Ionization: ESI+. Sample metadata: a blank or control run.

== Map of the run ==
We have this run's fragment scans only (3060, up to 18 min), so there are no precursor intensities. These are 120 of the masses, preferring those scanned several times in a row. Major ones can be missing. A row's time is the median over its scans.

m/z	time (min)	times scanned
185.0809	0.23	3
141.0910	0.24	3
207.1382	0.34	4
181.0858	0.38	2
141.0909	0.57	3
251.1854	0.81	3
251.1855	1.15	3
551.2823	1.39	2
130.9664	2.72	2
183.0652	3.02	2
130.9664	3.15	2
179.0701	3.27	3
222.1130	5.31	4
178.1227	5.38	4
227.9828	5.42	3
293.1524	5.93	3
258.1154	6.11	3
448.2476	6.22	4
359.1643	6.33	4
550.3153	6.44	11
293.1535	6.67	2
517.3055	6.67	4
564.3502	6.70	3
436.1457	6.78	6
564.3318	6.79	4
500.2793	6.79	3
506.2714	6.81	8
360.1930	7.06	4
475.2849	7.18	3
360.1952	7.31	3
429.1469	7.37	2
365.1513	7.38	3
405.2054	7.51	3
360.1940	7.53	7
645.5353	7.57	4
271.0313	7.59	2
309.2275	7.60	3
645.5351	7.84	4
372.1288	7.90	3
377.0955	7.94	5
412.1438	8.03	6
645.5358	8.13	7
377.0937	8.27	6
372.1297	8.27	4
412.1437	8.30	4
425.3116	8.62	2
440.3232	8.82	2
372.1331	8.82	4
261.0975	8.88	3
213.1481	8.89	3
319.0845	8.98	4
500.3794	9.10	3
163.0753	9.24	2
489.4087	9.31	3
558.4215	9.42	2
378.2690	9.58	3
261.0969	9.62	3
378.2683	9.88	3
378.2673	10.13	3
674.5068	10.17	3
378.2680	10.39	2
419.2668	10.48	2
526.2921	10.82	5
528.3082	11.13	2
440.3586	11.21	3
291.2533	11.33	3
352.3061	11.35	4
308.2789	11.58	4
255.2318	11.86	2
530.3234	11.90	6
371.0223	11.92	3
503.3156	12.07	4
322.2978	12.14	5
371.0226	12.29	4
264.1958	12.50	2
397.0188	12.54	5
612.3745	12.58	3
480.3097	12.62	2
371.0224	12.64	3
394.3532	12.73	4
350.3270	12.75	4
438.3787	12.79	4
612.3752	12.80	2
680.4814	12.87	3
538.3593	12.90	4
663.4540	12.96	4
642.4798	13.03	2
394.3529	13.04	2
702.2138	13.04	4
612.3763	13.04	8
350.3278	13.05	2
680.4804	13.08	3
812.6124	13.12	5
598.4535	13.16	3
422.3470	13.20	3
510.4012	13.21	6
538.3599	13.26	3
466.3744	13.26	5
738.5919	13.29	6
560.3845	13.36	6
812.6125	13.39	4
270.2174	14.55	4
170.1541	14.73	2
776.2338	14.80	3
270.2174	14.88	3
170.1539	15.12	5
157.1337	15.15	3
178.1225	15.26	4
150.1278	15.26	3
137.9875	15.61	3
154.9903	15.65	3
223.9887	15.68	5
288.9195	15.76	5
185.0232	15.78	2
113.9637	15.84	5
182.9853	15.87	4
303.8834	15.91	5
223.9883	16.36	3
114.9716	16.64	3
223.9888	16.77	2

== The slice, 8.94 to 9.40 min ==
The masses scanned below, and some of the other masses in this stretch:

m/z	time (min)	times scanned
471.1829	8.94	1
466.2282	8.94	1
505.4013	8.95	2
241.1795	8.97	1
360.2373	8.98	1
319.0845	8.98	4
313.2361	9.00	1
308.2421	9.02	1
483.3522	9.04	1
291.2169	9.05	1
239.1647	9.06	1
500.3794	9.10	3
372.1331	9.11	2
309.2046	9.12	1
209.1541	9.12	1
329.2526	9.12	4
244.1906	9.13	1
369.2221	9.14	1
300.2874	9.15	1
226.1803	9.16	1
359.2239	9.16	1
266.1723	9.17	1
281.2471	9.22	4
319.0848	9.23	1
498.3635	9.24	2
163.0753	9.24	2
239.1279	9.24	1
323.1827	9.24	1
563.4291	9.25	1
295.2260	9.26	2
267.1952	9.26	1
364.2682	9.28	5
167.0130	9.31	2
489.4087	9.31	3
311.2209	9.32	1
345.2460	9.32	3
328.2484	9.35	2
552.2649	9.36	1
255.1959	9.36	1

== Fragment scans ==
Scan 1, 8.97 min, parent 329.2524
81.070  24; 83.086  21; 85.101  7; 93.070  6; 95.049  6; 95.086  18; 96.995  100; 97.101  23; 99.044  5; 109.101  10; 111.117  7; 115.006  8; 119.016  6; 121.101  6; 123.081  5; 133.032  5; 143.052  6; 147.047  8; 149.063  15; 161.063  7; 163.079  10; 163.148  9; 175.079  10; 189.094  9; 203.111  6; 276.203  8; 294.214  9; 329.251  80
Low-mass fragments fit 111.117 C8H15+, 109.101 C8H13+, 97.101 C7H13+, 95.086 C7H11+, 93.070 C7H9+, 85.101 C6H13+, 83.086 C6H11+, 81.070 C6H9+.

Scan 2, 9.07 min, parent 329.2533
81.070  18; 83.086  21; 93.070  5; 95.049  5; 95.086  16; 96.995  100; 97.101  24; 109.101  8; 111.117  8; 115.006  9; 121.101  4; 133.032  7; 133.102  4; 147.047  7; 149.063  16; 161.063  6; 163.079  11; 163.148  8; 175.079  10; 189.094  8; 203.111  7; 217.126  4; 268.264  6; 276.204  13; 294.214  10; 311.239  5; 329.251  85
Low-mass fragments fit 111.117 C8H15+, 97.101 C7H13+, 95.086 C7H11+, 83.086 C6H11+, 81.070 C6H9+.

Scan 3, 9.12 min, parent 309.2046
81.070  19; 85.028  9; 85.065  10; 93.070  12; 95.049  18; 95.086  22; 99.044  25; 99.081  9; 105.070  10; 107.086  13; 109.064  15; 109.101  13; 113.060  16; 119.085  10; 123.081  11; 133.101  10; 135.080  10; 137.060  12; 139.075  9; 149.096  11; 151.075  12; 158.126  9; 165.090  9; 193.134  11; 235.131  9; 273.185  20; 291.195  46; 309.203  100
Ion formula probably C18H29O4+. A better scan would help confirm this.
Assigned peaks:
81.070 = C6H9+
85.028 = C4H5O2+
85.065 = C5H9O+
93.070 = C7H9+
95.049 = C6H7O+
95.086 = C7H11+
99.044 = C5H7O2+
99.081 = C6H11O+
105.070 = C8H9+
107.086 = C8H11+
109.064 = C7H9O+
109.101 = C8H13+
113.060 = C6H9O2+
119.085 = C9H11+
123.081 = C8H11O+
133.101 = C10H13+
135.080 = C9H11O+
137.060 = C8H9O2+
139.075 = C8H11O2+
149.096 = C10H13O+
151.075 = C9H11O2+
165.090 = C10H13O2+
235.131 = C14H19O3+ (C4H10O lost)
273.185 = C18H25O2+ (2 H2O lost)
291.195 = C18H27O3+ (H2O lost)
309.203 = C18H29O4+ precursor

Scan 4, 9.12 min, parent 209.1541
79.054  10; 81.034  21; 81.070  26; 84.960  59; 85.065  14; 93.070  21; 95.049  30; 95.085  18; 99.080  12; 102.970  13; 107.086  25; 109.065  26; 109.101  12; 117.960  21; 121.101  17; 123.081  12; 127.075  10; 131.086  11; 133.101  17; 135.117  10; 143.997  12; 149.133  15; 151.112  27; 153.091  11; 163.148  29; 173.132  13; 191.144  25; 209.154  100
The ion is C13H21O2+.
Chance of each structure for C13H20O2 [M+H]+:
0.14 CC(=O)C=CC12OC1(C)CCCC2(C)C
0.86 something else
Assigned peaks:
79.054 = C6H7+
81.034 = C5H5O+
81.070 = C6H9+
85.065 = C5H9O+
93.070 = C7H9+
95.049 = C6H7O+
95.085 = C7H11+
99.080 = C6H11O+
107.086 = C8H11+
109.065 = C7H9O+
109.101 = C8H13+
121.101 = C9H13+ (C4H8O2 lost)
123.081 = C8H11O+ (C5H10O lost)
127.075 = C7H11O2+ (C6H10 lost)
131.086 = C10H11+
133.101 = C10H13+ (C3H8O2 lost)
135.117 = C10H15+ (C3H6O2 lost)
149.133 = C11H17+ (C2H4O2 lost)
151.112 = C10H15O+ (C3H6O lost)
153.091 = C9H13O2+ (C4H8 lost)
163.148 = C12H19+ (CH2O2 lost)
173.132 = C13H17+ (2 H2O lost)
191.144 = C13H19O+ (H2O lost)
209.154 = C13H21O2+ precursor

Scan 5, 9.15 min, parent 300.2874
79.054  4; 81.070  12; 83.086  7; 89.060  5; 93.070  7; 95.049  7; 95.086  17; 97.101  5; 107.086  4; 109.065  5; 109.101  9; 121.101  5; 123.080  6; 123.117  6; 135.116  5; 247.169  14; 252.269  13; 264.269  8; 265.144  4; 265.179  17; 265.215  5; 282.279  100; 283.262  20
Ion formula probably C18H38NO2+.
Assigned peaks:
79.054 = C6H7+
81.070 = C6H9+
83.086 = C6H11+
93.070 = C7H9+
95.049 = C6H7O+
95.086 = C7H11+
97.101 = C7H13+
107.086 = C8H11+
109.065 = C7H9O+
109.101 = C8H13+
121.101 = C9H13+
123.080 = C8H11O+
123.117 = C9H15+
135.116 = C10H15+
252.269 = C17H34N+ (CH4O2 lost)
264.269 = C18H34N+ (2 H2O lost)
282.279 = C18H36NO+ (H2O lost)
283.262 = C18H35O2+ (NH3 lost)

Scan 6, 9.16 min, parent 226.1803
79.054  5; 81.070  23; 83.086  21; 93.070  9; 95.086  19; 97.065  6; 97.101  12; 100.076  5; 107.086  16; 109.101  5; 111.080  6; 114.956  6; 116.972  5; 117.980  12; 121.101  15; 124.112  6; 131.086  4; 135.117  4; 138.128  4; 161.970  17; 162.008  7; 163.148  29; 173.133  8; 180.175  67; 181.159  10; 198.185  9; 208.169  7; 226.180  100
The ion is C13H24NO2+.
Assigned peaks:
79.054 = C6H7+
81.070 = C6H9+
83.086 = C6H11+
93.070 = C7H9+
95.086 = C7H11+
97.065 = C6H9O+
97.101 = C7H13+
100.076 = C5H10NO+
107.086 = C8H11+
109.101 = C8H13+
111.080 = C7H11O+
121.101 = C9H13+
124.112 = C8H14N+
131.086 = C10H11+
135.117 = C10H15+ (C3H9NO2 lost)
138.128 = C9H16N+ (C4H8O2 lost)
163.148 = C12H19+ (CH5NO2 lost)
173.133 = C13H17+ (2 H2O + NH3 lost)
180.175 = C12H22N+ (CH2O2 lost)
181.159 = C12H21O+ (CH3NO lost)
198.185 = C12H24NO+ (CO lost)
208.169 = C13H22NO+ (H2O lost)
226.180 = C13H24NO2+ precursor

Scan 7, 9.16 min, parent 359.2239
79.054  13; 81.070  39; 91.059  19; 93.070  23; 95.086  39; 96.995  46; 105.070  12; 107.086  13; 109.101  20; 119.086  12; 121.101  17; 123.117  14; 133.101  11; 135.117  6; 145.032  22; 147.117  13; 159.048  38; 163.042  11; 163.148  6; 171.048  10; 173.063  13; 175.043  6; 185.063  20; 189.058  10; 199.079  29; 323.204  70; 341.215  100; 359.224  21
Likely metal adduct ion.

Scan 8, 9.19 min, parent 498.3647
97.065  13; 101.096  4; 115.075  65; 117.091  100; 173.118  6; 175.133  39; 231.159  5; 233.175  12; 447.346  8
Likely formula C24H48O9 ([M+NH4]+, ion C24H52NO9+).
Assigned peaks:
97.065 = C6H9O+
101.096 = C6H13O+
115.075 = C6H11O2+
117.091 = C6H13O2+
173.118 = C9H17O3+
175.133 = C9H19O3+
231.159 = C12H23O4+
233.175 = C12H25O4+

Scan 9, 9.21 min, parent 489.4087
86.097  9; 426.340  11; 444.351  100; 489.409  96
Losses from the precursor: C2H7N to 444.351. Low-mass fragments fit 86.097 C5H12N+. Candidate ion formulas, none certain: C27H57N2O3S+, score 0.13.

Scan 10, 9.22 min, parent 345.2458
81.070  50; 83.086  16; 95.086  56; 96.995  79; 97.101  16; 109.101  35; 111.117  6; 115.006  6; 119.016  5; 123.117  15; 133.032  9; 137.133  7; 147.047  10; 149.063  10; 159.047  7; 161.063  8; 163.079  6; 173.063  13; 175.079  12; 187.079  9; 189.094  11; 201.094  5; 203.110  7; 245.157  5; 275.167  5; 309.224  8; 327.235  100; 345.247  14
Losses from the precursor: H2O to 327.235. Candidate ion formulas, none certain: C19H37O3S+, score 0.60. If C19H37O3S+: fragment formulas: 327.235 C19H35O2S+, 309.224 C19H33OS+, 275.167 C14H27O3S+, 245.157 C13H25O2S+, 203.110 C10H19O2S+, 201.094 C10H17O2S+, 189.094 C9H17O2S+, 187.079 C9H15O2S+, 175.079 C8H15O2S+, 173.063 C8H13O2S+, 163.079 C7H15O2S+, 161.063 C7H13O2S+, 159.047 C7H11O2S+, 149.063 C6H13O2S+, 147.047 C6H11O2S+, 137.133 C10H17+, 133.032 C5H9O2S+, 123.117 C9H15+, 119.016 C4H7O2S+, 111.117 C8H15+, 109.101 C8H13+, 97.101 C7H13+, 96.995 CH5O3S+, 95.086 C7H11+, 83.086 C6H11+, 81.070 C6H9+.

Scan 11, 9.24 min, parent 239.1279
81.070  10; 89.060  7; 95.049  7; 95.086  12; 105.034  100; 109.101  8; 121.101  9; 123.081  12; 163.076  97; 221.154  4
Likely formula C13H18O4 ([M+H]+, ion C13H19O4+). Likely class: Benzene and substituted derivatives.
Assigned peaks:
81.070 = C6H9+
89.060 = C4H9O2+
95.049 = C6H7O+
95.086 = C7H11+
105.034 = C7H5O+
109.101 = C8H13+
121.101 = C9H13+
123.081 = C8H11O+
163.076 = C10H11O2+ (C3H8O2 lost)

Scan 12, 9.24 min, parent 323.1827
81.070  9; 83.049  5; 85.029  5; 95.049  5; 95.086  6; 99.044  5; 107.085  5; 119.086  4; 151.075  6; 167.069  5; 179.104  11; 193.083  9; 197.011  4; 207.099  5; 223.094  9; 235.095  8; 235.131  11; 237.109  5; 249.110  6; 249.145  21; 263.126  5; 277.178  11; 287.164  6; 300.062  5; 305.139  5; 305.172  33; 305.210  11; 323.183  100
Losses from the precursor: H2O to 305.172, 2 H2O to 287.164, CH2O2 to 277.178. Low-mass fragments fit 119.086 C9H11+, 95.086 C7H11+, 85.029 C4H5O2+, 81.070 C6H9+. Candidate ion formulas, none certain: C16H28NaO5+, score 0.38; C13H27N2O7+, score 0.19.

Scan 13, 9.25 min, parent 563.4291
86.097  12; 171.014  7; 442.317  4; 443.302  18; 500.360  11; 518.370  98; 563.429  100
Losses from the precursor: C2H7N to 518.370. Low-mass fragments fit 86.097 C5H12N+.

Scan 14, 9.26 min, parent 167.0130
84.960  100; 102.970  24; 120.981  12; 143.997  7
Likely inorganic or metal-containing ion.

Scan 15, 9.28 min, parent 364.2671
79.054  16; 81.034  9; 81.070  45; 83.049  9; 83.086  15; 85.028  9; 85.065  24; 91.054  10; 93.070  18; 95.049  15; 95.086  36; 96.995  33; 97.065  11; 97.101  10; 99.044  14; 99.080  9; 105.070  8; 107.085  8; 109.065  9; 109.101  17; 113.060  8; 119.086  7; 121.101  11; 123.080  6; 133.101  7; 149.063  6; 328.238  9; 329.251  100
Low-mass fragments fit 133.101 C10H13+, 121.101 C9H13+, 119.086 C9H11+, 109.101 C8H13+, 97.101 C7H13+, 95.086 C7H11+, 93.070 C7H9+, 91.054 C7H7+, 85.028 C4H5O2+, 83.086 C6H11+, 81.070 C6H9+, 79.054 C6H7+.

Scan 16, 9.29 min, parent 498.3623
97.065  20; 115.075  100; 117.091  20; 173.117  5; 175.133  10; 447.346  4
Likely formula C24H48O9 ([M+NH4]+, ion C24H52NO9+).
Assigned peaks:
97.065 = C6H9O+
115.075 = C6H11O2+
117.091 = C6H13O2+
173.117 = C9H17O3+
175.133 = C9H19O3+

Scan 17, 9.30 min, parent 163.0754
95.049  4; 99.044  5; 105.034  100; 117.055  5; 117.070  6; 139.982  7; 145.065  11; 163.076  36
The ion is C10H11O2+. May be an in-source fragment.
Assigned peaks:
95.049 = C6H7O+ (C4H4O lost)
99.044 = C5H7O2+ (C5H4 lost)
105.034 = C7H5O+ (C3H6O lost)
117.070 = C9H9+ (CH2O2 lost)
145.065 = C10H9O+ (H2O lost)
163.076 = C10H11O2+ precursor

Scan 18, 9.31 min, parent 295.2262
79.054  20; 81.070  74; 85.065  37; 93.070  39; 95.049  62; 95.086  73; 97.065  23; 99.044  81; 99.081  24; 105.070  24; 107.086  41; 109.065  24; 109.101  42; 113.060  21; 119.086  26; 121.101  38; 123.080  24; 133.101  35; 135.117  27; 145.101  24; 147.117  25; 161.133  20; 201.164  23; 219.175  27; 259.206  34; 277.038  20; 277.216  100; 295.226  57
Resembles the [M+H]+ spectrum of 1-methyl-4-(6-methylhept-5-en-2-yl)-2,3-dioxabicyclo[2.2.2]oct-5-ene (CC(C)=CCCC(C)C12C=CC(C)(CC1)OO2, m/z 237.1849); the precursor differs by +C3H6O. Likely C18H30O3, observed as [M+H]+. The link is tentative.
Assigned peaks:
79.054 = C6H7+
81.070 = C6H9+
85.065 = C5H9O+
93.070 = C7H9+
95.049 = C6H7O+
95.086 = C7H11+
97.065 = C6H9O+
105.070 = C8H9+
107.086 = C8H11+
109.101 = C8H13+
113.060 = C6H9O2+
119.086 = C9H11+
121.101 = C9H13+
123.080 = C8H11O+
133.101 = C10H13+
135.117 = C10H15+
145.101 = C11H13+
147.117 = C11H15+
161.133 = C12H17+
201.164 = C15H21+
219.175 = C15H23O+ (C3H8O2 lost)
259.206 = C18H27O+ (2 H2O lost)
277.216 = C18H29O2+ (H2O lost)
295.226 = C18H31O3+ precursor

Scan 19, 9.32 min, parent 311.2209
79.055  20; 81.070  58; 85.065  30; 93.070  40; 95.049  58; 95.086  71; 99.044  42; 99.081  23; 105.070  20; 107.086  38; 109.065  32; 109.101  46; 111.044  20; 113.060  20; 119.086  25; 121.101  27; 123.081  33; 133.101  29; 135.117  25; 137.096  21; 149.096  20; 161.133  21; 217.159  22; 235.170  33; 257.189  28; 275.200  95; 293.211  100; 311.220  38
The ion is C18H31O4+.
Assigned peaks:
79.055 = C6H7+
81.070 = C6H9+
85.065 = C5H9O+
93.070 = C7H9+
95.049 = C6H7O+
95.086 = C7H11+
99.044 = C5H7O2+
99.081 = C6H11O+
105.070 = C8H9+
107.086 = C8H11+
109.065 = C7H9O+
109.101 = C8H13+
111.044 = C6H7O2+
113.060 = C6H9O2+
119.086 = C9H11+
121.101 = C9H13+
123.081 = C8H11O+
133.101 = C10H13+
135.117 = C10H15+
137.096 = C9H13O+
149.096 = C10H13O+
161.133 = C12H17+
217.159 = C15H21O+
235.170 = C15H23O2+ (C3H8O2 lost)
257.189 = C18H25O+ (3 H2O lost)
275.200 = C18H27O2+ (2 H2O lost)
293.211 = C18H29O3+ (H2O lost)
311.220 = C18H31O4+ precursor

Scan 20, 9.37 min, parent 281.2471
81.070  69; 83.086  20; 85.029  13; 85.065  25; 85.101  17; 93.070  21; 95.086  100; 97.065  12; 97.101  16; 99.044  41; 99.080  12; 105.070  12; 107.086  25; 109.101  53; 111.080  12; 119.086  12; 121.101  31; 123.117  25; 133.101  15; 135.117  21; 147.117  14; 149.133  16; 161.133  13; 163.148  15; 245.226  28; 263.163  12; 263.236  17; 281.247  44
The ion is C18H33O2+. Likely class: Fatty Acyls.
Assigned peaks:
81.070 = C6H9+
83.086 = C6H11+
85.029 = C4H5O2+
85.065 = C5H9O+
85.101 = C6H13+
93.070 = C7H9+
95.086 = C7H11+
97.065 = C6H9O+
97.101 = C7H13+
99.044 = C5H7O2+
99.080 = C6H11O+
105.070 = C8H9+
107.086 = C8H11+
109.101 = C8H13+
111.080 = C7H11O+
119.086 = C9H11+
121.101 = C9H13+
123.117 = C9H15+
133.101 = C10H13+
135.117 = C10H15+
147.117 = C11H15+
149.133 = C11H17+
163.148 = C12H19+
245.226 = C18H29+ (2 H2O lost)
263.236 = C18H31O+ (H2O lost)
281.247 = C18H33O2+ precursor

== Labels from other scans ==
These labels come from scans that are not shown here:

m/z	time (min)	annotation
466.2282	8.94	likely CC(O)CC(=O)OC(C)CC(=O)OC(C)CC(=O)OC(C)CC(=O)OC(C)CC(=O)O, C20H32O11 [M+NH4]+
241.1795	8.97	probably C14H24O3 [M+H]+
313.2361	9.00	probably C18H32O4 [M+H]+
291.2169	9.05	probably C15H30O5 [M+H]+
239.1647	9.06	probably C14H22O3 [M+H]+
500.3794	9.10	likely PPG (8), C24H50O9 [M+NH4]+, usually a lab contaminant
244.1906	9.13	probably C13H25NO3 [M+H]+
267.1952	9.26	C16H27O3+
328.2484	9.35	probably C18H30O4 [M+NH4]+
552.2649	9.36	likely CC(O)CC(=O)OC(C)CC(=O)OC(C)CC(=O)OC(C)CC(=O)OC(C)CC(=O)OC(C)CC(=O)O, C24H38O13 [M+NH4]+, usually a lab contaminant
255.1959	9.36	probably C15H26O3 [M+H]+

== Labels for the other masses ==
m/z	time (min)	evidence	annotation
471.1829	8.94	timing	probably [M+Na]+ of the molecule that gives 466.2282 (C20H32O11)
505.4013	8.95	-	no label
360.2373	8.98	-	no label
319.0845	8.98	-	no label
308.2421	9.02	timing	probably [M+NH4]+ of the molecule that gives 291.2169 (C15H30O5)
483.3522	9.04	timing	probably [M+H]+ of the molecule that gives 500.3794 (likely PPG (8)), usually a lab contaminant
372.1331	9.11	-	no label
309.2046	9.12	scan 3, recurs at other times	tentatively C18H29O4+ (perhaps background, or a peak's tail)
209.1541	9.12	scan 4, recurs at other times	C13H21O2+ (perhaps background, or a peak's tail)
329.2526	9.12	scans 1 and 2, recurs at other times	no label (perhaps background, or a peak's tail)
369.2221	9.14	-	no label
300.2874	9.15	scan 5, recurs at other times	tentatively C18H38NO2+ (perhaps background, or a peak's tail)
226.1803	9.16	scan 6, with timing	probably [M+H-H2O]+ of the molecule that gives 244.1906 (C13H25NO3)
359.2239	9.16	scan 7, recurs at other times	probably a metal adduct ion (perhaps background, or a peak's tail)
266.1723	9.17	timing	probably [M+Na]+ of the molecule that gives 244.1906 (C13H25NO3)
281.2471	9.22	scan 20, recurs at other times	C18H33O2+ (perhaps background, or a peak's tail)
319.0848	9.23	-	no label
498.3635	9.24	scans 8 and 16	probably C24H48O9 [M+NH4]+
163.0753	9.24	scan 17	C10H11O2+
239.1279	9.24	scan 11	probably C13H18O4 [M+H]+
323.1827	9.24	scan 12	no label
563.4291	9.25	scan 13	no label
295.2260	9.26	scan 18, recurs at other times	probably C18H30O3 [M+H]+ (perhaps background, or a peak's tail)
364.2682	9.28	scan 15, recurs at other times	no label (perhaps background, or a peak's tail)
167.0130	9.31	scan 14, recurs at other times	probably an inorganic or metal-containing ion (perhaps background, or a peak's tail)
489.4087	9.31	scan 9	no label
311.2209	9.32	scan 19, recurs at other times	C18H31O4+ (perhaps background, or a peak's tail)
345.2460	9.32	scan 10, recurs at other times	no label (perhaps background, or a peak's tail)

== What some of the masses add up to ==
- At 8.94 min, 2 masses probably come from one molecule, likely CC(O)CC(=O)OC(C)CC(=O)OC(C)CC(=O)OC(C)CC(=O)OC(C)CC(=O)O (C20H32O11): 466.2282 [M+NH4]+ and 471.1829 [M+Na]+.
- At 9.05 min, 2 masses probably come from one molecule, C15H30O5: 291.2169 [M+H]+ and 308.2421 [M+NH4]+.
- At 9.10 min, 2 masses probably come from one molecule, likely PPG (8) (C24H50O9), usually a lab contaminant: 500.3794 [M+NH4]+ and 483.3522 [M+H]+.
- At 9.13 min, 3 masses probably come from one molecule, C13H25NO3: 244.1906 [M+H]+, 266.1723 [M+Na]+ and 226.1803 [M+H-H2O]+.